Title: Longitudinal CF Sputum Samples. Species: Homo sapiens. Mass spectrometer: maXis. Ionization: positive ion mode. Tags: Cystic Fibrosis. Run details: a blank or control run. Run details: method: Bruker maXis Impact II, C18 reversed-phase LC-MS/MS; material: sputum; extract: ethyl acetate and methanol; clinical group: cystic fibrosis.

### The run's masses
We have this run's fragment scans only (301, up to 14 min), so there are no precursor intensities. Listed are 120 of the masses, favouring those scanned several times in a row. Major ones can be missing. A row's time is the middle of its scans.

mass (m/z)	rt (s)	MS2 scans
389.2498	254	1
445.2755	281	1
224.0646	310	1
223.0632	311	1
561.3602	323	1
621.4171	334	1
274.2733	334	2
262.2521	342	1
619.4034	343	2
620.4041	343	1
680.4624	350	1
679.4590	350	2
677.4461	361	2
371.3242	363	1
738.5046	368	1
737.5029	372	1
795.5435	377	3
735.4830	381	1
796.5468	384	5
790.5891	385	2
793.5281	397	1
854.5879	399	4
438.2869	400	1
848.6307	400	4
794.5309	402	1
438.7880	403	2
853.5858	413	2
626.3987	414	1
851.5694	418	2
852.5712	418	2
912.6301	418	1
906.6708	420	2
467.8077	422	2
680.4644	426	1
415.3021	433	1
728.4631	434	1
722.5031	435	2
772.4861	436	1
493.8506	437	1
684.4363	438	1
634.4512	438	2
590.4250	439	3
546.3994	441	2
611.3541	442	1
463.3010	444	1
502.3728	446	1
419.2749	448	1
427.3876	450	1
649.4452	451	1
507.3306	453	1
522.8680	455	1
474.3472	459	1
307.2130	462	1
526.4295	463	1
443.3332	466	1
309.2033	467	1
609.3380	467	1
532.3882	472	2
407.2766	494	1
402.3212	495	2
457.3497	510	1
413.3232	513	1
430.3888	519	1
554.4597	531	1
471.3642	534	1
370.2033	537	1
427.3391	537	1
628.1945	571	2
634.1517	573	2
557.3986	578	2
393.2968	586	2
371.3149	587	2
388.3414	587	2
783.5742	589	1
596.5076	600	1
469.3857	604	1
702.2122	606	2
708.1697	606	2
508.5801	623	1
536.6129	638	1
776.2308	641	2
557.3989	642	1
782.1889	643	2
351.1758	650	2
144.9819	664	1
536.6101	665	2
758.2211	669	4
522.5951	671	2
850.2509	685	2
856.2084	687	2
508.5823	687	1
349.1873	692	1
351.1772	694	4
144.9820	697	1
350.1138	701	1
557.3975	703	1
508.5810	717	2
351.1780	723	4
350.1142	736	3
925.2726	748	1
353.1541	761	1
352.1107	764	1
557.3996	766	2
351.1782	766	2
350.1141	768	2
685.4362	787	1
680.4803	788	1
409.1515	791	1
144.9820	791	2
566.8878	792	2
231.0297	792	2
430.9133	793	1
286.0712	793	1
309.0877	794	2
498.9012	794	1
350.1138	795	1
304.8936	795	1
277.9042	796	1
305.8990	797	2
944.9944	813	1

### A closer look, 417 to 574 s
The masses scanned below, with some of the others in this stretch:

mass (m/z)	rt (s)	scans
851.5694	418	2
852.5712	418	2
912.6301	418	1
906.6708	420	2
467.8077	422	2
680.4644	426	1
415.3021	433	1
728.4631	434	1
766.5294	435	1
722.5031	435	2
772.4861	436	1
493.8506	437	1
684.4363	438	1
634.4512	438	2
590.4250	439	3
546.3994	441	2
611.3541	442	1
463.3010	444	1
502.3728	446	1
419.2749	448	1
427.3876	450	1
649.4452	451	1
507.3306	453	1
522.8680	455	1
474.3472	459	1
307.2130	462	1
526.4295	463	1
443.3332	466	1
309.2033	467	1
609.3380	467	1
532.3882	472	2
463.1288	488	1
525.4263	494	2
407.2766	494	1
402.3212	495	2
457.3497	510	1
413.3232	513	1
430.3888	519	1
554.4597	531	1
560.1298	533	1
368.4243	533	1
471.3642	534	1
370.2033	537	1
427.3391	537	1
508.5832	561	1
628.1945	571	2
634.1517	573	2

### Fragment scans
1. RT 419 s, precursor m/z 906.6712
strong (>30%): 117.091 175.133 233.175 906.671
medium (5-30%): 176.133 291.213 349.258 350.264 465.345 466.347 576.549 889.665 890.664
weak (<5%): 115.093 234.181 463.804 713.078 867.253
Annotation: Likely CC(O)COC(C)COC(C)COC(C)COC(C)COC(C)COC(C)COC(C)COC(C)COC(C)COC(C)COC(C)COC(C)COC(C)COC(C)CO (C45H92O16, [M+NH4]+). Class: Organooxygen compounds.
Chance of each structure for C45H92O16 [M+NH4]+:
CC(O)COC(C)COC(C)COC(C)COC(C)COC(C)COC(C)COC(C)COC(C)COC(C)COC(C)COC(C)COC(C)COC(C)COC(C)CO (0.71)
not listed (0.29)
Fragment ions:
906.671 = C45H96NO16+ (precursor)
466.347 = C34H44N+
349.258 = C18H37O6+
233.175 = C12H25O4+
175.133 = C9H19O3+
117.091 = C6H13O2+

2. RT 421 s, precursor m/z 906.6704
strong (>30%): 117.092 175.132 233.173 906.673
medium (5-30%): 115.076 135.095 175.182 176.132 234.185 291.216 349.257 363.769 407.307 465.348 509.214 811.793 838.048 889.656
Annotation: Likely CC(O)COC(C)COC(C)COC(C)COC(C)COC(C)COC(C)COC(C)COC(C)COC(C)COC(C)COC(C)COC(C)COC(C)COC(C)CO (C45H92O16, [M+NH4]+). Class: Organooxygen compounds.
Chance of each structure for C45H92O16 [M+NH4]+:
CC(O)COC(C)COC(C)COC(C)COC(C)COC(C)COC(C)COC(C)COC(C)COC(C)COC(C)COC(C)COC(C)COC(C)COC(C)CO (0.71)
not listed (0.29)
Fragment ions:
906.673 = C45H96NO16+ (precursor)
465.348 = C35H45+
349.257 = C18H37O6+
291.216 = C15H31O5+
234.185 = C15H24NO+
233.173 = C12H25O4+
175.132 = C9H19O3+
117.092 = C6H13O2+
115.076 = C6H11O2+

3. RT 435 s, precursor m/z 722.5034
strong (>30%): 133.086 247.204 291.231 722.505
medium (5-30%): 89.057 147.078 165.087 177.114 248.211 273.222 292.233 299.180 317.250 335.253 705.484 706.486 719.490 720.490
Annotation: [M+NH4]+ of C37H68O12; a weak lead is CCCCCCCCCc1ccc(OCCOCCOCCOCCOCCOCCOCCOCCOCCOCCOCCO)cc1 or something close to it.
Chance of each structure for C37H68O12 [M+NH4]+:
CCCCCCCCCc1ccc(OCCOCCOCCOCCOCCOCCOCCOCCOCCOCCOCCO)cc1 (0.27)
CCCCCCC(C)(C)c1ccc(OCCOCCOCCOCCOCCOCCOCCOCCOCCOCCOCCO)cc1 (0.14)
CCC(C)CCC(CC)c1ccc(OCCOCCOCCOCCOCCOCCOCCOCCOCCOCCOCCO)cc1 (0.03)
not listed (0.56)
Fragment ions:
722.505 = C37H72NO12+ (precursor)
299.180 = C23H23+
291.231 = C19H31O2+
273.222 = C19H29O+
247.204 = C17H27O+
133.086 = C6H13O3+

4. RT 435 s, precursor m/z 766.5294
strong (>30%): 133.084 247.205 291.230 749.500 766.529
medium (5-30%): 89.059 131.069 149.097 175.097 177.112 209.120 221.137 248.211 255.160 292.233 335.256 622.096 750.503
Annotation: Ion formula probably C39H76NO13+.
Chance of each structure for C39H72O13 [M+NH4]+:
CCCCCCCCCc1ccc(OCCOCCOCCOCCOCCOCCOCCOCCOCCOCCOCCOCCO)cc1 (0.48)
not listed (0.52)
Fragment ions:
766.529 = C39H76NO13+ (precursor)
749.500 = C39H73O13+ loss of NH3
335.256 = C21H35O3+
291.230 = C19H31O2+
255.160 = C14H23O4+
247.205 = C17H27O+
221.137 = C10H21O5+
177.112 = C8H17O4+
175.097 = C8H15O4+
149.097 = C10H13O+
131.069 = C6H11O3+
89.059 = C4H9O2+

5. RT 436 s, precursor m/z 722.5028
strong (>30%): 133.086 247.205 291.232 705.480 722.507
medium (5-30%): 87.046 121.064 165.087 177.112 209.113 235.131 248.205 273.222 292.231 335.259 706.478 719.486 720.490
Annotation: [M+NH4]+ of C37H68O12; a weak lead is CCCCCCCCCc1ccc(OCCOCCOCCOCCOCCOCCOCCOCCOCCOCCOCCO)cc1 or something close to it.
Chance of each structure for C37H68O12 [M+NH4]+:
CCCCCCCCCc1ccc(OCCOCCOCCOCCOCCOCCOCCOCCOCCOCCOCCO)cc1 (0.27)
CCCCCCC(C)(C)c1ccc(OCCOCCOCCOCCOCCOCCOCCOCCOCCOCCOCCO)cc1 (0.14)
CCC(C)CCC(CC)c1ccc(OCCOCCOCCOCCOCCOCCOCCOCCOCCOCCOCCO)cc1 (0.03)
not listed (0.56)
Fragment ions:
722.507 = C37H72NO12+ (precursor)
706.478 = C36H68NO12+ loss of CH4
705.480 = C37H69O12+ loss of NH3
335.259 = C21H35O3+
291.232 = C19H31O2+
273.222 = C19H29O+
247.205 = C17H27O+
235.131 = C14H19O3+
177.112 = C8H17O4+
133.086 = C6H13O3+
121.064 = C8H9O+

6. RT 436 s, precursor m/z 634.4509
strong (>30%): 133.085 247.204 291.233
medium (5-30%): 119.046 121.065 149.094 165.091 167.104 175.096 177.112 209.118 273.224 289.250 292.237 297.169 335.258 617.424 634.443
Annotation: Tentatively Nonoxynol-9, CCCCCCCCCc1ccc(OCCOCCOCCOCCOCCOCCOCCOCCOCCO)cc1 (C33H60O10, [M+NH4]+). Class: Phenol ethers.
Chance of each structure for C33H60O10 [M+NH4]+:
Nonoxynol-9, CCCCCCCCCc1ccc(OCCOCCOCCOCCOCCOCCOCCOCCOCCO)cc1 (0.51)
CCC(C)CCC(CC)c1ccc(OCCOCCOCCOCCOCCOCCOCCOCCOCCO)cc1 (0.07)
CCC(C)CC(C)(CC)c1ccc(OCCOCCOCCOCCOCCOCCOCCOCCOCCO)cc1 (0.06)
CCCCCCC(C)(C)c1ccc(OCCOCCOCCOCCOCCOCCOCCOCCOCCO)cc1 (0.05)
not listed (0.31)
Fragment ions:
617.424 = C33H61O10+ loss of NH3
335.258 = C21H35O3+
297.169 = C16H25O5+
291.233 = C19H31O2+
289.250 = C20H33O+
247.204 = C17H27O+
209.118 = C12H17O3+
177.112 = C8H17O4+
175.096 = C8H15O4+
165.091 = C10H13O2+
149.094 = C10H13O+
133.085 = C6H13O3+
121.065 = C8H9O+

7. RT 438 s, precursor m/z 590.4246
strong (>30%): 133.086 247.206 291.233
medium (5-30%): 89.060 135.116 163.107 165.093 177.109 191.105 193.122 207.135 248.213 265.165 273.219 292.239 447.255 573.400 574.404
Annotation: [M+NH4]+ of C31H56O9; a weak lead is CCCCCCCCCc1ccc(OCCOCCOCCOCCOCCOCCOCCOCCO)cc1 or something close to it. Class: Benzene and substituted derivatives.
Chance of each structure for C31H56O9 [M+NH4]+:
CCCCCCC(C)(C)c1ccc(OCCOCCOCCOCCOCCOCCOCCOCCO)cc1 (0.19)
CCCCCCCCCc1ccc(OCCOCCOCCOCCOCCOCCOCCOCCO)cc1 (0.19)
not listed (0.62)
Fragment ions:
573.400 = C31H57O9+ loss of NH3
447.255 = C22H39O9+
291.233 = C19H31O2+
273.219 = C19H29O+
265.165 = C12H25O6+
247.206 = C17H27O+
193.122 = C12H17O2+
191.105 = C12H15O2+
135.116 = C10H15+

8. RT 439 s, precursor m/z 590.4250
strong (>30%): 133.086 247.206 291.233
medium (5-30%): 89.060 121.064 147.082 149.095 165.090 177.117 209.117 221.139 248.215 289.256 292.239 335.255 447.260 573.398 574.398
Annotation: [M+NH4]+ of C31H56O9; a weak lead is CCCCCCCCCc1ccc(OCCOCCOCCOCCOCCOCCOCCOCCO)cc1 or something close to it. Class: Benzene and substituted derivatives.
Chance of each structure for C31H56O9 [M+NH4]+:
CCCCCCC(C)(C)c1ccc(OCCOCCOCCOCCOCCOCCOCCOCCO)cc1 (0.19)
CCCCCCCCCc1ccc(OCCOCCOCCOCCOCCOCCOCCOCCO)cc1 (0.19)
not listed (0.62)
Fragment ions:
574.398 = C30H56NO9+ loss of CH4
573.398 = C31H57O9+ loss of NH3
447.260 = C22H39O9+
291.233 = C19H31O2+
247.206 = C17H27O+
209.117 = C12H17O3+
165.090 = C10H13O2+
149.095 = C10H13O+
121.064 = C8H9O+

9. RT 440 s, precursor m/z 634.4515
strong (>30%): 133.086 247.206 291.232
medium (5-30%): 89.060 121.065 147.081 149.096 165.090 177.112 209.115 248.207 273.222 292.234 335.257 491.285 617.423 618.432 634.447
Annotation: [M+NH4]+ of C33H60O10. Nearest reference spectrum Nonoxynol-9, CCCCCCCCCc1ccc(OCCOCCOCCOCCOCCOCCOCCOCCOCCO)cc1; the fit is partial, so an isomer is as likely. (Benzenoids > Phenol ethers).
Fragment ions:
634.447 = C33H64NO10+ (precursor)
617.423 = C33H61O10+ loss of NH3
491.285 = C24H43O10+
335.257 = C21H35O3+
291.232 = C19H31O2+
273.222 = C19H29O+
247.206 = C17H27O+
209.115 = C12H17O3+
177.112 = C8H17O4+
165.090 = C10H13O2+
149.096 = C10H13O+
147.081 = C10H11O+
133.086 = C6H13O3+
121.065 = C8H9O+
89.060 = C4H9O2+

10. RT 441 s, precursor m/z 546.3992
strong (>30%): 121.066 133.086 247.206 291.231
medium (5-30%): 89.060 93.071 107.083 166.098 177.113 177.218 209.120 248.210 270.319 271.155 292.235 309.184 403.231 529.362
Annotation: C29H56NO8+; most likely C29H52O8 as [M+NH4]+. No structure assigned.
Chance of each structure for C29H52O8 [M+NH4]+:
CCCCCCCCCc1ccc(OCCOCCOCCOCCOCCOCCOCCO)cc1 (0.44)
not listed (0.56)
Fragment ions:
403.231 = C20H35O8+
291.231 = C19H31O2+
271.155 = C14H23O5+
247.206 = C17H27O+
121.066 = C8H9O+
93.071 = C7H9+

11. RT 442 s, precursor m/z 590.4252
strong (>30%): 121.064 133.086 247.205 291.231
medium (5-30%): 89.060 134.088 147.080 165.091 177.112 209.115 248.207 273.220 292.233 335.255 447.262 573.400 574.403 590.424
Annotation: [M+NH4]+ of C31H56O9; a weak lead is CCCCCCCCCc1ccc(OCCOCCOCCOCCOCCOCCOCCOCCO)cc1 or something close to it. Class: Benzene and substituted derivatives.
Chance of each structure for C31H56O9 [M+NH4]+:
CCCCCCC(C)(C)c1ccc(OCCOCCOCCOCCOCCOCCOCCOCCO)cc1 (0.19)
CCCCCCCCCc1ccc(OCCOCCOCCOCCOCCOCCOCCOCCO)cc1 (0.19)
not listed (0.62)
Fragment ions:
590.424 = C31H60NO9+ (precursor)
573.400 = C31H57O9+ loss of NH3
447.262 = C22H39O9+
291.231 = C19H31O2+
273.220 = C19H29O+
247.205 = C17H27O+
209.115 = C12H17O3+
165.091 = C10H13O2+
147.080 = C10H11O+
121.064 = C8H9O+

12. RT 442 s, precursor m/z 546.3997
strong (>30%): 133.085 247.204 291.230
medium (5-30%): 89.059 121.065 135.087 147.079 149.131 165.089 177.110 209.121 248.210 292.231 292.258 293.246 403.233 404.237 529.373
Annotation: C29H56NO8+; most likely C29H52O8 as [M+NH4]+. No structure assigned.
Chance of each structure for C29H52O8 [M+NH4]+:
CCCCCCCCCc1ccc(OCCOCCOCCOCCOCCOCCOCCO)cc1 (0.20)
CCCCCCC(C)(C)c1ccc(OCCOCCOCCOCCOCCOCCOCCO)cc1 (0.17)
not listed (0.63)
Fragment ions:
529.373 = C29H53O8+ loss of NH3
403.233 = C20H35O8+
293.246 = C19H33O2+
291.230 = C19H31O2+
247.204 = C17H27O+
149.131 = C11H17+
147.079 = C10H11O+
121.065 = C8H9O+

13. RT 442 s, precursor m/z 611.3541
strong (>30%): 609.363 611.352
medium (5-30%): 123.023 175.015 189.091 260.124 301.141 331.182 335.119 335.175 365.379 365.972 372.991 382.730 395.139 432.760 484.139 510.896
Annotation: Elutes with scan 7, and the two masses fit one molecule, C31H56O9, as [M+NH4]+ there and [M+K]+ here. So this ion is probably C31H56KO9+.

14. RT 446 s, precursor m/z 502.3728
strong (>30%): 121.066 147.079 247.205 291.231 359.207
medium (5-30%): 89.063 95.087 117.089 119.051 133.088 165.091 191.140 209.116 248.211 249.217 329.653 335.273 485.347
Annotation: Ion formula probably C27H52NO7+.
Chance of each structure for C27H48O7 [M+NH4]+:
CCCCCCCCCc1ccc(OCCOCCOCCOCCOCCOCCO)cc1 (0.29)
CCCCCCCCCc1ccccc1OCCOCCOCCOCCOCCOCCO (0.16)
not listed (0.55)
Fragment ions:
485.347 = C27H49O7+ loss of NH3
359.207 = C18H31O7+
247.205 = C17H27O+
209.116 = C12H17O3+
165.091 = C10H13O2+
147.079 = C10H11O+
121.066 = C8H9O+

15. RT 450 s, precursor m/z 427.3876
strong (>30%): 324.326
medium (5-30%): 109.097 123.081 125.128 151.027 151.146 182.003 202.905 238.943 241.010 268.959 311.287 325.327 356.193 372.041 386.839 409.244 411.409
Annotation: C25H51N2O3+; most likely C25H50N2O3 as [M+H]+. No structure assigned. Class: Carboxylic acids and derivatives.
Chance of each structure for C25H50N2O3 [M+H]+:
carboxymethyl-dimethyl-[3-(octadecanoylamino)propyl]azanium, CCCCCCCCCCCCCCCCCC(=O)NCCC[N+](C)(C)CC(=O)[O-] (0.38)
CC(C)CCCCCCCCCCCCCCC(=O)NCCC[N+](C)(C)CC(=O)[O-] (0.06)
not listed (0.56)
Fragment ions:
324.326 = C21H42NO+
151.146 = C11H19+
123.081 = C8H11O+

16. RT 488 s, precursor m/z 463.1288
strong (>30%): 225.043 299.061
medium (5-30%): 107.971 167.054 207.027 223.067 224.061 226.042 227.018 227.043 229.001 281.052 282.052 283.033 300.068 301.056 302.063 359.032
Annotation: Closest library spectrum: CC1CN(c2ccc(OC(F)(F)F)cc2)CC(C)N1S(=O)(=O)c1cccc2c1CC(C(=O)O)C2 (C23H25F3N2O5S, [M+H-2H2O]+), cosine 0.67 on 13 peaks; too weak to name it. No formula scored well.

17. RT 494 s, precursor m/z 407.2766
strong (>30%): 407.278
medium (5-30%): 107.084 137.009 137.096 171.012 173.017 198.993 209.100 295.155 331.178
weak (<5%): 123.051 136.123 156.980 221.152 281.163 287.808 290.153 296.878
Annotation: Ion formula probably C22H40NaO5+. This ion alone may not settle the call.

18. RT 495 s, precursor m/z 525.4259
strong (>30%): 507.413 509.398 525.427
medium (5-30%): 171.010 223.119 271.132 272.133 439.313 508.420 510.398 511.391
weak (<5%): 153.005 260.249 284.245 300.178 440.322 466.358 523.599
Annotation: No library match. Ranked ion formulas (unconfirmed): C30H57N2O5+, score 0.52. If right, neutral C30H56N2O5, [M+H]+. Assuming C30H57N2O5+: assigned ions: 509.398 C29H53N2O5+, 507.413 C30H55N2O4+, 439.313 C24H43N2O5+, 271.132 C17H19O3+. Neutral losses: H2O to 507.413.

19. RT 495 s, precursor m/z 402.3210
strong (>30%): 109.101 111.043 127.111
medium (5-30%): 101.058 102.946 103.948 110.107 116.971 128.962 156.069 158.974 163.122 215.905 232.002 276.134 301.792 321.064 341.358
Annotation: Ion formula probably C22H44NO5+.
Fragment ions:
127.111 = C8H15O+
111.043 = C6H7O2+
109.101 = C8H13+

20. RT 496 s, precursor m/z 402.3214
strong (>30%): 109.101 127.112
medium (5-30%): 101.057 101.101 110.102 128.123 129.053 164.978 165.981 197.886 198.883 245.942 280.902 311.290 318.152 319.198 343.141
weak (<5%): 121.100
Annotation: Ion formula probably C22H44NO5+.
Fragment ions:
129.053 = C6H9O3+
127.112 = C8H15O+
121.100 = C9H13+
109.101 = C8H13+

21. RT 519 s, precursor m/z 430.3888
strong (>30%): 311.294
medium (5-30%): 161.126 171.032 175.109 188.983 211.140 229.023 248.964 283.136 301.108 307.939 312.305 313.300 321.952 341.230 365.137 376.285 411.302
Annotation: Ion formula probably C25H52NO4+.
Fragment ions:
311.294 = C20H39O2+

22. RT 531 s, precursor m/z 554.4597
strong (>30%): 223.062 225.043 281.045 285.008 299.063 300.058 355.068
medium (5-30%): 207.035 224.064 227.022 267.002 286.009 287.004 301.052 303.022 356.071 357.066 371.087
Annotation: Likely siloxane background ion.

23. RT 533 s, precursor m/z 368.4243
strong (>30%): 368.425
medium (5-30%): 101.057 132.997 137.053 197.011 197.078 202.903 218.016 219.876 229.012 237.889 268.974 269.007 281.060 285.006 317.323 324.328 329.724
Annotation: The ion is C25H54N+. A better scan would help confirm this.

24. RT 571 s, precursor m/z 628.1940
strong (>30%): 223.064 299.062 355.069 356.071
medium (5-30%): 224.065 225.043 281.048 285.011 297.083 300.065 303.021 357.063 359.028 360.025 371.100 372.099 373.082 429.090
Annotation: Likely siloxane background ion.

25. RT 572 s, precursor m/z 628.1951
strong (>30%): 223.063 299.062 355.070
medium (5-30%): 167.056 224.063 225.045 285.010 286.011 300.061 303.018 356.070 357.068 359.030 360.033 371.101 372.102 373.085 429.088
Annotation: Likely siloxane background ion.

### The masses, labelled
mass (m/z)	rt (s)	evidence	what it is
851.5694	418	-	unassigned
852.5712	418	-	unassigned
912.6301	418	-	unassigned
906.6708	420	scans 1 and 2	likely CC(O)COC(C)COC(C)COC(C)COC(C)COC(C)COC(C)COC(C)COC(C)COC(C)COC(C)COC(C)COC(C)COC(C)COC(C)CO, C45H92O16 [M+NH4]+, usually a lab contaminant
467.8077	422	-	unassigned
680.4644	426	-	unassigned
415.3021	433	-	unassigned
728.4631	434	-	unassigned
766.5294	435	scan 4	tentatively C39H76NO13+
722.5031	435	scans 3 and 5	tentatively CCCCCCCCCc1ccc(OCCOCCOCCOCCOCCOCCOCCOCCOCCOCCOCCO)cc1 or an isomer, C37H68O12 [M+NH4]+, usually a lab contaminant
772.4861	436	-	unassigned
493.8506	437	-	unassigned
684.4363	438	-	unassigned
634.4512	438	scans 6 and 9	tentatively Nonoxynol-9, C33H60O10 [M+NH4]+, usually a lab contaminant
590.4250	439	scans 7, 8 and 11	tentatively CCCCCCCCCc1ccc(OCCOCCOCCOCCOCCOCCOCCOCCO)cc1 or an isomer, C31H56O9 [M+NH4]+, usually a lab contaminant
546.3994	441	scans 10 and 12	probably C29H52O8 [M+NH4]+
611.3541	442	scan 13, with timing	probably [M+K]+ of the molecule that gives 590.4250 (tentatively CCCCCCCCCc1ccc(OCCOCCOCCOCCOCCOCCOCCOCCO)cc1 or an isomer), usually a lab contaminant
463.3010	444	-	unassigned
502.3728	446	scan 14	tentatively C27H52NO7+
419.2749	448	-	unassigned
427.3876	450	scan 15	probably C25H50N2O3 [M+H]+
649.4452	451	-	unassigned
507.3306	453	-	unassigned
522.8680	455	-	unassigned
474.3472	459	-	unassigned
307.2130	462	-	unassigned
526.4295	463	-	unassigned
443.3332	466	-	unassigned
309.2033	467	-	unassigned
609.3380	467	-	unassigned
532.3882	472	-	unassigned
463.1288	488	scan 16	unassigned
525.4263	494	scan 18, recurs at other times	unassigned (perhaps background, or a peak's tail)
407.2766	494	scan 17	tentatively C22H40NaO5+
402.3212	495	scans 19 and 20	tentatively C22H44NO5+
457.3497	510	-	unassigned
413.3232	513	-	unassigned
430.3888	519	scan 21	tentatively C25H52NO4+
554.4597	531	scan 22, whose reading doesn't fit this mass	unassigned
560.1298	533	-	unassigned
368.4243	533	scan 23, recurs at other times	probably C25H54N+ (perhaps background, or a peak's tail)
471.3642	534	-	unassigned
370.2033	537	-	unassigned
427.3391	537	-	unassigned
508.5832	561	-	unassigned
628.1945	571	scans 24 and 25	probably a siloxane background ion
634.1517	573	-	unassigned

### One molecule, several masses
- At 439 s, 2 masses probably come from one molecule, tentatively CCCCCCCCCc1ccc(OCCOCCOCCOCCOCCOCCOCCOCCO)cc1 or an isomer (C31H56O9), usually a lab contaminant: 590.4250 [M+NH4]+ and 611.3541 [M+K]+.